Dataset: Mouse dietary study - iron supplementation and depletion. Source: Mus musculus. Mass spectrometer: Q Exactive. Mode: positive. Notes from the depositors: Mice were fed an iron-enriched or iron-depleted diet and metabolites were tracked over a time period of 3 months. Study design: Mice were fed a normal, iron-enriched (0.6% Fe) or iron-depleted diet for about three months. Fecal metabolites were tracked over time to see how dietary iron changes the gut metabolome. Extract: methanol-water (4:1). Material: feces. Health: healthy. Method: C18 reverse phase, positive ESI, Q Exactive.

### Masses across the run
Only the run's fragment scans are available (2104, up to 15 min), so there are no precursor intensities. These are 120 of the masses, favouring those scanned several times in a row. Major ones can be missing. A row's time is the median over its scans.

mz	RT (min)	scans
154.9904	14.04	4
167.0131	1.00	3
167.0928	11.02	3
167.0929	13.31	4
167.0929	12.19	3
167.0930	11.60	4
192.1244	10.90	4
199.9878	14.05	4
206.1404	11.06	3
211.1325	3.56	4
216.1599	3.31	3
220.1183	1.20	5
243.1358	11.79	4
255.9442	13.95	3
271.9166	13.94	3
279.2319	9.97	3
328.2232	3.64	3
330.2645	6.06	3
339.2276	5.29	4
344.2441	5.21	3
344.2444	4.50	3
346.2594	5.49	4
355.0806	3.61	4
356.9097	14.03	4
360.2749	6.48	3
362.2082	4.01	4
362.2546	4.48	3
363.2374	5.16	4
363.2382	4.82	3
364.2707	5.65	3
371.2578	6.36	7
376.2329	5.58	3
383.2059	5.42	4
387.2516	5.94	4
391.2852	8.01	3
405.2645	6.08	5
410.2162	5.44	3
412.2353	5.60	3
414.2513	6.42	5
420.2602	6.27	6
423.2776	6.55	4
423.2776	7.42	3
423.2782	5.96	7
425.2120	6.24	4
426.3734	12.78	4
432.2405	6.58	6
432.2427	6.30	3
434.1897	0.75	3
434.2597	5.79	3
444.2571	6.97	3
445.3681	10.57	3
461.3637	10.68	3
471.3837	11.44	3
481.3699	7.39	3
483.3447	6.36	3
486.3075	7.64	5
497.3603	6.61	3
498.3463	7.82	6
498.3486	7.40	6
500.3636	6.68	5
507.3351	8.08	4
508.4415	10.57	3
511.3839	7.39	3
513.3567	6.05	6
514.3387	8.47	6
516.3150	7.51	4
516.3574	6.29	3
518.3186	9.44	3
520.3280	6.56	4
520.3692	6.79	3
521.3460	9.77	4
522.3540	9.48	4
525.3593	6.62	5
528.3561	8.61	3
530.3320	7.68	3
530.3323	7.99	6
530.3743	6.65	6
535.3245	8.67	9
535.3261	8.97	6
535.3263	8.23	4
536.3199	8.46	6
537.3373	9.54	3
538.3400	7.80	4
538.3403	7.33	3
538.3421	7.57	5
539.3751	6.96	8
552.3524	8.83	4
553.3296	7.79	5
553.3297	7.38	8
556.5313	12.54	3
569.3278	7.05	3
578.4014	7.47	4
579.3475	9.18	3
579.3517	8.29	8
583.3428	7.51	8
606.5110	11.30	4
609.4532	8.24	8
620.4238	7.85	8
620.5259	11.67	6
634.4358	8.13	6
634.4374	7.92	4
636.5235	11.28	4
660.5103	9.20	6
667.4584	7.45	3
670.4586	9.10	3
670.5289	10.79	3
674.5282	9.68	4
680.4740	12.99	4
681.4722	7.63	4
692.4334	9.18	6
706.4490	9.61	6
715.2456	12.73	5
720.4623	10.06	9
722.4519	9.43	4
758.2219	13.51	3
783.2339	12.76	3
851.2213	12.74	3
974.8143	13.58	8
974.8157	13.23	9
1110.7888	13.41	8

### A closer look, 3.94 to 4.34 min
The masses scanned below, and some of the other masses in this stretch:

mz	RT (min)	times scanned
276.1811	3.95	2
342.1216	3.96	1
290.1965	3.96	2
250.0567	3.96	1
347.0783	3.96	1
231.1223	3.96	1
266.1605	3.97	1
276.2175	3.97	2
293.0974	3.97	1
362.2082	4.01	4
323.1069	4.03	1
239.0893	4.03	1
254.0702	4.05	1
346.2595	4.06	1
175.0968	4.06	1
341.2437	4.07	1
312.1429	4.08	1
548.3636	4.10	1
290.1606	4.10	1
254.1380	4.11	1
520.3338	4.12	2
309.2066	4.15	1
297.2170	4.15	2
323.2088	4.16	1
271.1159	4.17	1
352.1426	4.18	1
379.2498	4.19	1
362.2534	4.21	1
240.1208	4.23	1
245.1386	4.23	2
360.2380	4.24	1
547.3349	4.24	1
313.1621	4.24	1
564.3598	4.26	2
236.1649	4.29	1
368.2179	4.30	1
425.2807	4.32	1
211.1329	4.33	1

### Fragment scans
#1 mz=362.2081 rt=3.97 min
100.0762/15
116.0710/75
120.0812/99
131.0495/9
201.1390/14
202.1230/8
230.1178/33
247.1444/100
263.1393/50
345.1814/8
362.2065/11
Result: [M+H]+ of C19H27N3O4; a weak lead is Val-Phe-Pro, CC(C)C(N)C(=O)NC(Cc1ccccc1)C(=O)N1CCCC1C(=O)O or something close to it. Estimated probability 0.52. Likely class: Carboxylic acids and derivatives.
Peak assignments: 100.0762 C5H10NO+; 116.0710 C5H10NO2+; 120.0812 C8H10N+; 131.0495 C9H7O+; 201.1390 C13H17N2+; 202.1230 C13H16NO+; 230.1178 C14H16NO2+; 247.1444 C14H19N2O2+; 263.1393 C14H19N2O3+ (C5H9NO lost); 345.1814 C19H25N2O4+ (NH3 lost); 362.2065 C19H28N3O4+ (precursor)

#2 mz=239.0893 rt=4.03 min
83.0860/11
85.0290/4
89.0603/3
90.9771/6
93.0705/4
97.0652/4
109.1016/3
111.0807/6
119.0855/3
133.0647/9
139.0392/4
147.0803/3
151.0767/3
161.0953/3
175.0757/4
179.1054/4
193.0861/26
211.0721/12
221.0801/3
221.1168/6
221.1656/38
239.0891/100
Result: Tentative composition C10H16NaO5+. The call may need more than this one scan.

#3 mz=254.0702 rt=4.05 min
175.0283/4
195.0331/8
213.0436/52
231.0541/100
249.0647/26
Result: Reads as metal adduct ion. Estimated probability 0.73.

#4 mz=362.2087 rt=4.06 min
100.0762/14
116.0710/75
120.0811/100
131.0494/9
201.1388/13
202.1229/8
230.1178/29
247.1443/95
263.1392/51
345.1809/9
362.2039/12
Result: [M+H]+ of C19H27N3O4; a weak lead is Val-Phe-Pro, CC(C)C(N)C(=O)NC(Cc1ccccc1)C(=O)N1CCCC1C(=O)O or something close to it. Estimated probability 0.52. Likely class: Carboxylic acids and derivatives.
Peak assignments: 100.0762 C5H10NO+; 116.0710 C5H10NO2+; 120.0811 C8H10N+; 131.0494 C9H7O+; 201.1388 C13H17N2+; 202.1229 C13H16NO+; 230.1178 C14H16NO2+; 247.1443 C14H19N2O2+; 263.1392 C14H19N2O3+ (C5H9NO lost); 345.1809 C19H25N2O4+ (NH3 lost)

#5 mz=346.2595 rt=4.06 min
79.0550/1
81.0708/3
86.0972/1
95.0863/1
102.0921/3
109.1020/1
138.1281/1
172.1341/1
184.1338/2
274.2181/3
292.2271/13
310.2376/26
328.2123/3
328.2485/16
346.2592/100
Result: Ion C18H36NO5+, likely [M+H]+ of C18H35NO5; structure open. Estimated probability 0.92.
Peak assignments: 79.0550 C6H7+; 81.0708 C6H9+; 86.0972 C5H12N+; 95.0863 C7H11+; 102.0921 C5H12NO+; 109.1020 C8H13+; 138.1281 C9H16N+; 172.1341 C9H18NO2+; 184.1338 C10H18NO2+; 274.2181 C18H28NO+; 292.2271 C18H30NO2+ (3 H2O lost); 310.2376 C18H32NO3+ (2 H2O lost); 328.2485 C18H34NO4+ (H2O lost); 346.2592 C18H36NO5+ (precursor)
Candidates for C18H35NO5 [M+H]+, with the chance of each: CC1NC(CCC(O)CCCCCCC(O)CC(=O)O)CCC1O: 0.23; CC1CNC(C)C(O)C(C)(O)COC(=O)C(C)CCCC(C)(O)C1: 0.05; none of these: 0.72

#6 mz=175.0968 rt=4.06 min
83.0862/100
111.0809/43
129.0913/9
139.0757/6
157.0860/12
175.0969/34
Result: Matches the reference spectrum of Suberic acid. Formula C8H14O4, ion [M+H]+, structure O=C(O)CCCCCCC(=O)O. Compound class: Lipids and lipid-like molecules / Fatty Acyls.
Peak assignments: 83.0862 C6H11+ (C2H4O4 lost); 111.0809 C7H11O+ (CH2O2 + H2O lost); 129.0913 C7H13O2+ (CH2O2 lost); 139.0757 C8H11O2+ (2 H2O lost); 157.0860 C8H13O3+ (H2O lost); 175.0969 C8H15O4+ (precursor)

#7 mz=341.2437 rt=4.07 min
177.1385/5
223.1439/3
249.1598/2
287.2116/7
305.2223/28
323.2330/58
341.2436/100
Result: The ion is C18H33N2O4+. Estimated probability 0.99.
Peak assignments: 177.1385 C11H17N2+; 223.1439 C12H19N2O2+; 287.2116 C18H27N2O+ (3 H2O lost); 305.2223 C18H29N2O2+ (2 H2O lost); 323.2330 C18H31N2O3+ (H2O lost); 341.2436 C18H33N2O4+ (precursor)

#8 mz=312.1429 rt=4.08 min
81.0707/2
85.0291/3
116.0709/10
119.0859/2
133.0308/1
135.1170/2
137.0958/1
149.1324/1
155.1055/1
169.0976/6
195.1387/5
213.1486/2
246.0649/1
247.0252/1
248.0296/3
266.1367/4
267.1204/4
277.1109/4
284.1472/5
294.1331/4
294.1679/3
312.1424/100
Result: Precursor loses H2O to 294.1331. Fragments with one fitting formula: 149.1324 C11H17+, 135.1170 C10H15+, 119.0859 C9H11+, 116.0709 C5H10NO2+, 85.0291 C4H5O2+, 81.0707 C6H9+.

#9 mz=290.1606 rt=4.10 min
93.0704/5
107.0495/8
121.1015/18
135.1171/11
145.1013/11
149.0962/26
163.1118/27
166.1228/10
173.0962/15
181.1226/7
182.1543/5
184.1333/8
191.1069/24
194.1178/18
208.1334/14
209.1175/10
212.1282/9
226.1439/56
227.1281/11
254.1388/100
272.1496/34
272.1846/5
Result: Tentative composition C13H24NO6+. This ion alone may not settle the call. Estimated probability 0.67.
Peak assignments: 93.0704 C7H9+; 107.0495 C7H7O+; 121.1015 C9H13+; 135.1171 C10H15+; 145.1013 C11H13+; 149.0962 C10H13O+; 163.1118 C11H15O+; 166.1228 C10H16NO+; 173.0962 C12H13O+; 181.1226 C11H17O2+; 182.1543 C11H20NO+; 184.1333 C10H18NO2+; 191.1069 C12H15O2+; 194.1178 C11H16NO2+; 208.1334 C12H18NO2+; 209.1175 C12H17O3+; 212.1282 C11H18NO3+ (C2H6O3 lost); 226.1439 C12H20NO3+ (CH2O2 + H2O lost); 227.1281 C12H19O4+ (CH5NO2 lost); 254.1388 C13H20NO4+ (2 H2O lost); 272.1496 C13H22NO5+ (H2O lost)

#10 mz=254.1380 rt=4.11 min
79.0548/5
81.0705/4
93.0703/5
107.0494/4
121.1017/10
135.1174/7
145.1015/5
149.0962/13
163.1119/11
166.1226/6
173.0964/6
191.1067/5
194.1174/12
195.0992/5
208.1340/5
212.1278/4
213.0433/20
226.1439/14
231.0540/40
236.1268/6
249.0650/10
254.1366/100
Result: Precursor loses CO to 226.1439, CH2O2 to 208.1340, C2H4O2 to 194.1174. Fragments with one fitting formula: 145.1015 C11H13+, 135.1174 C10H15+, 121.1017 C9H13+, 93.0703 C7H9+, 81.0705 C6H9+, 79.0548 C6H7+.

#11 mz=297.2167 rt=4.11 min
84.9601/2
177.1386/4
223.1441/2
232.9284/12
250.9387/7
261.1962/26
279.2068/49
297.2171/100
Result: Ion C16H29N2O3+, likely [M+H]+ of C16H28N2O3; structure open. Estimated probability 0.82.
Peak assignments: 177.1386 C11H17N2+; 223.1441 C12H19N2O2+ (C4H10O lost); 261.1962 C16H25N2O+ (2 H2O lost); 279.2068 C16H27N2O2+ (H2O lost); 297.2171 C16H29N2O3+ (precursor)

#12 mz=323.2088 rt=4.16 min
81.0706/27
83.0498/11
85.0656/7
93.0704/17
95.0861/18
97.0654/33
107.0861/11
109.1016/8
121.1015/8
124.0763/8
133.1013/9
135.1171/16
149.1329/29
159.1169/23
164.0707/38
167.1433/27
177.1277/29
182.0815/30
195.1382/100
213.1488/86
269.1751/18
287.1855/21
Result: Formula candidates: C16H27N4O3+ 0.17. Fragments with one fitting formula: 159.1169 C12H15+, 149.1329 C11H17+, 135.1171 C10H15+, 133.1013 C10H13+, 124.0763 C7H10NO+, 121.1015 C9H13+, 109.1016 C8H13+, 107.0861 C8H11+, 97.0654 C6H9O+, 95.0861 C7H11+, 93.0704 C7H9+, 85.0656 C5H9O+, 83.0498 C5H7O+, 81.0706 C6H9+.

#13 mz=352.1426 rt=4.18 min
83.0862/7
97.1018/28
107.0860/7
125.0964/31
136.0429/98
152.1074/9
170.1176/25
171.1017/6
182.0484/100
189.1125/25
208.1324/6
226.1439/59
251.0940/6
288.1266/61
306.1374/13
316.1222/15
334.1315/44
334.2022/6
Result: Ion C14H26NO7S+, likely [M+H]+ of C14H25NO7S; structure open. Estimated probability 1.00. Likely class: Carboxylic acids and derivatives.
Peak assignments: 83.0862 C6H11+; 97.1018 C7H13+; 107.0860 C8H11+; 125.0964 C8H13O+; 136.0429 C4H10NO2S+; 152.1074 C9H14NO+; 170.1176 C9H16NO2+; 171.1017 C9H15O3+; 182.0484 C5H12NO4S+; 189.1125 C9H17O4+; 226.1439 C12H20NO3+; 288.1266 C13H22NO4S+ (CH2O2 + H2O lost); 306.1374 C13H24NO5S+ (CH2O2 lost); 316.1222 C14H22NO5S+ (2 H2O lost); 334.1315 C14H24NO6S+ (H2O lost)
Candidates for C14H25NO7S [M+H]+, with the chance of each: CS(=O)(=O)CCC(NC(=O)CCCCCCCC(=O)O)C(=O)O (in silico): 0.22; none of these: 0.78

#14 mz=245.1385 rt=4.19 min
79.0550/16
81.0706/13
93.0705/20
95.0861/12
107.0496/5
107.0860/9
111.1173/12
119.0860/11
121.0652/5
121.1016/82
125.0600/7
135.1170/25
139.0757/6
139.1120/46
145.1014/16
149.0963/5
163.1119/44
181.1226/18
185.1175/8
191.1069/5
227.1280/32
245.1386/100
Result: Ion C12H21O5+, likely [M+H]+ of C12H20O5; structure open. Estimated probability 0.94.
Peak assignments: 79.0550 C6H7+; 81.0706 C6H9+; 93.0705 C7H9+; 95.0861 C7H11+; 107.0496 C7H7O+; 107.0860 C8H11+; 111.1173 C8H15+; 119.0860 C9H11+; 121.0652 C8H9O+; 121.1016 C9H13+; 125.0600 C7H9O2+; 135.1170 C10H15+; 139.0757 C8H11O2+; 139.1120 C9H15O+; 145.1014 C11H13+; 149.0963 C10H13O+; 163.1119 C11H15O+; 181.1226 C11H17O2+ (CH2O2 + H2O lost); 185.1175 C10H17O3+ (C2H4O2 lost); 191.1069 C12H15O2+ (3 H2O lost); 227.1280 C12H19O4+ (H2O lost); 245.1386 C12H21O5+ (precursor)
Candidates for C12H20O5 [M+H]+, with the chance of each: Pandangolide 1a, CC1CCCCCC(O)C(=O)C(O)CC(=O)O1: 0.09; 6-[5-(carboxymethyl)oxolan-2-yl]hexanoic acid, O=C(O)CCCCCC1CCC(CC(=O)O)O1: 0.05; O=C(O)CCCCCCCC1OC(=O)CC1O: 0.03; none of these: 0.83

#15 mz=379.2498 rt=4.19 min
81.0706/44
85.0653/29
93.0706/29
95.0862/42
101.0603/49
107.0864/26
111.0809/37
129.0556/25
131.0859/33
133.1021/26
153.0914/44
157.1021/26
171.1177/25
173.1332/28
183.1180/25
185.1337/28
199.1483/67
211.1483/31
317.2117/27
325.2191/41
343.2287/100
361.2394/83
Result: Tentative composition C22H35O5+. Estimated probability 0.80.
Peak assignments: 81.0706 C6H9+; 85.0653 C5H9O+; 93.0706 C7H9+; 95.0862 C7H11+; 101.0603 C5H9O2+; 107.0864 C8H11+; 111.0809 C7H11O+; 129.0556 C6H9O3+; 131.0859 C10H11+; 133.1021 C10H13+; 153.0914 C9H13O2+; 157.1021 C12H13+; 171.1177 C13H15+; 173.1332 C13H17+; 183.1180 C14H15+; 185.1337 C14H17+; 199.1483 C15H19+; 317.2117 C20H29O3+ (C2H6O2 lost); 325.2191 C22H29O2+ (3 H2O lost); 343.2287 C22H31O3+ (2 H2O lost); 361.2394 C22H33O4+ (H2O lost)

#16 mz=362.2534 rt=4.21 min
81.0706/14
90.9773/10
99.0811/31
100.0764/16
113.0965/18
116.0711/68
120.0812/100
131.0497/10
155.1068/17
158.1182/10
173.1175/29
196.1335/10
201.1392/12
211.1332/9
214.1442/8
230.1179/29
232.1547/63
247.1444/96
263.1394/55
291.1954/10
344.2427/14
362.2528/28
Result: Tentative composition C18H36NO6+. The call may need more than this one scan. Estimated probability 0.61.
Peak assignments: 81.0706 C6H9+; 99.0811 C6H11O+; 113.0965 C7H13O+; 131.0497 C9H7O+; 155.1068 C9H15O2+; 158.1182 C8H16NO2+; 173.1175 C9H17O3+; 196.1335 C11H18NO2+; 214.1442 C11H20NO3+; 232.1547 C11H22NO4+; 291.1954 C18H27O3+; 344.2427 C18H34NO5+ (H2O lost); 362.2528 C18H36NO6+ (precursor)

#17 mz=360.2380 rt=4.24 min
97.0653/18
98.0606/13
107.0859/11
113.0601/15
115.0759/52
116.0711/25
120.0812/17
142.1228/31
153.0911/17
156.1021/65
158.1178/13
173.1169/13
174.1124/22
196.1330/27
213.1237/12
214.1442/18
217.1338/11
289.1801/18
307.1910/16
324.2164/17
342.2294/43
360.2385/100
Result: Tentative composition C18H34NO6+. Estimated probability 0.80.
Peak assignments: 97.0653 C6H9O+; 98.0606 C5H8NO+; 107.0859 C8H11+; 113.0601 C6H9O2+; 115.0759 C6H11O2+; 116.0711 C5H10NO2+; 120.0812 C8H10N+; 142.1228 C8H16NO+; 153.0911 C9H13O2+; 156.1021 C8H14NO2+; 158.1178 C8H16NO2+; 174.1124 C8H16NO3+; 196.1330 C11H18NO2+; 214.1442 C11H20NO3+; 289.1801 C18H25O3+; 307.1910 C18H27O4+ (2 H2O + NH3 lost); 342.2294 C18H32NO5+ (H2O lost); 360.2385 C18H34NO6+ (precursor)
Candidates for C18H33NO6 [M+H]+, with the chance of each: OCC1NC(C(O)CCCCC2CCCC3(CCCO3)O2)C(O)C1O: 0.15; none of these: 0.85

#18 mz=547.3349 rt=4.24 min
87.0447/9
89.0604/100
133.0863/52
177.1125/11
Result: Likely dodecaethylene glycol, OCCOCCOCCOCCOCCOCCOCCOCCOCCOCCOCCOCCO (C24H50O13, [M+H]+). Estimated probability 0.84. Likely class: Organooxygen compounds.
Peak assignments: 87.0447 C4H7O2+; 89.0604 C4H9O2+; 133.0863 C6H13O3+; 177.1125 C8H17O4+
Candidates for C24H50O13 [M+H]+, with the chance of each: dodecaethylene glycol, OCCOCCOCCOCCOCCOCCOCCOCCOCCOCCOCCOCCO: 0.84; none of these: 0.16

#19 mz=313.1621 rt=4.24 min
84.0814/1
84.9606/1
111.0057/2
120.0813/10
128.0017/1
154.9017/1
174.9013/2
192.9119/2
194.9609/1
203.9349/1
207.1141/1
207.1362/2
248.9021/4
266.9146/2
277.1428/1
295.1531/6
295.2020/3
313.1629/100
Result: Precursor loses H2O to 295.1531, 2 H2O to 277.1428. Fragments with one fitting formula: 120.0813 C8H10N+, 84.0814 C5H10N+. Possible markers: 120.0813 (phenylalanine immonium).

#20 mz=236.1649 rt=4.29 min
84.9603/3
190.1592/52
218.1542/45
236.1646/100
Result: Ion C14H22NO2+, likely [M+H]+ of C14H21NO2; structure open. Estimated probability 0.99. Likely class: Pyridines and derivatives.
Peak assignments: 190.1592 C13H20N+ (CH2O2 lost); 218.1542 C14H20NO+ (H2O lost); 236.1646 C14H22NO2+ (precursor)

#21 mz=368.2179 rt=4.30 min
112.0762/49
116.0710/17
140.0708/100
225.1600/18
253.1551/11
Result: Ion C18H30N3O5+, likely [M+H]+ of C18H29N3O5; structure open. Estimated probability 1.00. Likely class: Polypeptides.
Peak assignments: 112.0762 C6H10NO+; 116.0710 C5H10NO2+; 140.0708 C7H10NO2+; 225.1600 C12H21N2O2+; 253.1551 C13H21N2O3+
Candidates for C18H29N3O5 [M+H]+, with the chance of each: CCC(C)C(NC(=O)C1CCCN1C(C)=O)C(=O)N1CCCC1C(=O)O (in silico): 0.16; CC(=O)N1CCCC1C(=O)NC(CC(C)C)C(=O)N1CCCC1C(=O)O (in silico): 0.09; none of these: 0.75

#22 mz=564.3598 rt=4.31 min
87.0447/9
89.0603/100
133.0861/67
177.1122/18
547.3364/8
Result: Appears at about the same time as scan 18, and the two masses fit one molecule, C24H50O13, as [M+H]+ there and [M+NH4]+ here. Level 2: dodecaethylene glycol | C24H50O13 | [M+NH4]+ | OCCOCCOCCOCCOCCOCCOCCOCCOCCOCCOCCOCCO. Compound class: Organic oxygen compounds / Organooxygen compounds.
Peak assignments: 87.0447 C4H7O2+; 89.0603 C4H9O2+; 133.0861 C6H13O3+; 177.1122 C8H17O4+; 547.3364 C24H51O13+ (NH3 lost)

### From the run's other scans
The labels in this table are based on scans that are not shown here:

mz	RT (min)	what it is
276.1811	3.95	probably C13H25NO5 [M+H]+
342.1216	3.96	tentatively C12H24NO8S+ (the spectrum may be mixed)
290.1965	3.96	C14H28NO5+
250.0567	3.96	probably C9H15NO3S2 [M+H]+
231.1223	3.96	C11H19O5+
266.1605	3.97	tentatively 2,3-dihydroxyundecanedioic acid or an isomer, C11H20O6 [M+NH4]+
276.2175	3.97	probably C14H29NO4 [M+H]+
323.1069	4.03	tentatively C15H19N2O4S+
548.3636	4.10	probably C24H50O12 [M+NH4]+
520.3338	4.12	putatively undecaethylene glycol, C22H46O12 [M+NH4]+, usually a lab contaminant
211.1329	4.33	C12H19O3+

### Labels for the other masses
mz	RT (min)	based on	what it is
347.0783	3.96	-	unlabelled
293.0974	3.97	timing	probably [M+2Na-H]+ of the molecule that gives 266.1605 (tentatively 2,3-dihydroxyundecanedioic acid or an isomer)
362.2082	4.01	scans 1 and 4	tentatively Val-Phe-Pro or an isomer, C19H27N3O4 [M+H]+
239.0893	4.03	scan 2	tentatively C10H16NaO5+
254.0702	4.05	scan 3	probably a metal adduct ion
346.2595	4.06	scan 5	probably C18H35NO5 [M+H]+
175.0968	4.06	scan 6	putatively Suberic acid, C8H14O4 [M+H]+
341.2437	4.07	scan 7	C18H33N2O4+
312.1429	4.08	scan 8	unlabelled
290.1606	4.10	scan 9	tentatively C13H24NO6+
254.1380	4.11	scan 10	unlabelled
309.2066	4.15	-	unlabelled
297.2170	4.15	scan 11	probably C16H28N2O3 [M+H]+
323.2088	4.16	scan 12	unlabelled
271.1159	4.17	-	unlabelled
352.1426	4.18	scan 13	probably C14H25NO7S [M+H]+
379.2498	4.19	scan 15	tentatively C22H35O5+
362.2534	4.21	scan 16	tentatively C18H36NO6+
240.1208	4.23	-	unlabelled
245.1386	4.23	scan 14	probably C12H20O5 [M+H]+
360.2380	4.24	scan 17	tentatively C18H34NO6+
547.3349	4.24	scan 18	likely dodecaethylene glycol, C24H50O13 [M+H]+, usually a lab contaminant
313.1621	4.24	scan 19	unlabelled
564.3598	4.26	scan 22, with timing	probably [M+NH4]+ of the molecule that gives 547.3349 (likely dodecaethylene glycol), usually a lab contaminant
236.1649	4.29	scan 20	probably C14H21NO2 [M+H]+
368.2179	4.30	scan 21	probably C18H29N3O5 [M+H]+
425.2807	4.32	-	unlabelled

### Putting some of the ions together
- At 3.97 min, 2 masses probably come from one molecule, tentatively 2,3-dihydroxyundecanedioic acid or an isomer (C11H20O6): 266.1605 [M+NH4]+ and 293.0974 [M+2Na-H]+.
- At 4.24 min, 2 masses probably come from one molecule, likely dodecaethylene glycol (C24H50O13), usually a lab contaminant: 547.3349 [M+H]+ and 564.3598 [M+NH4]+.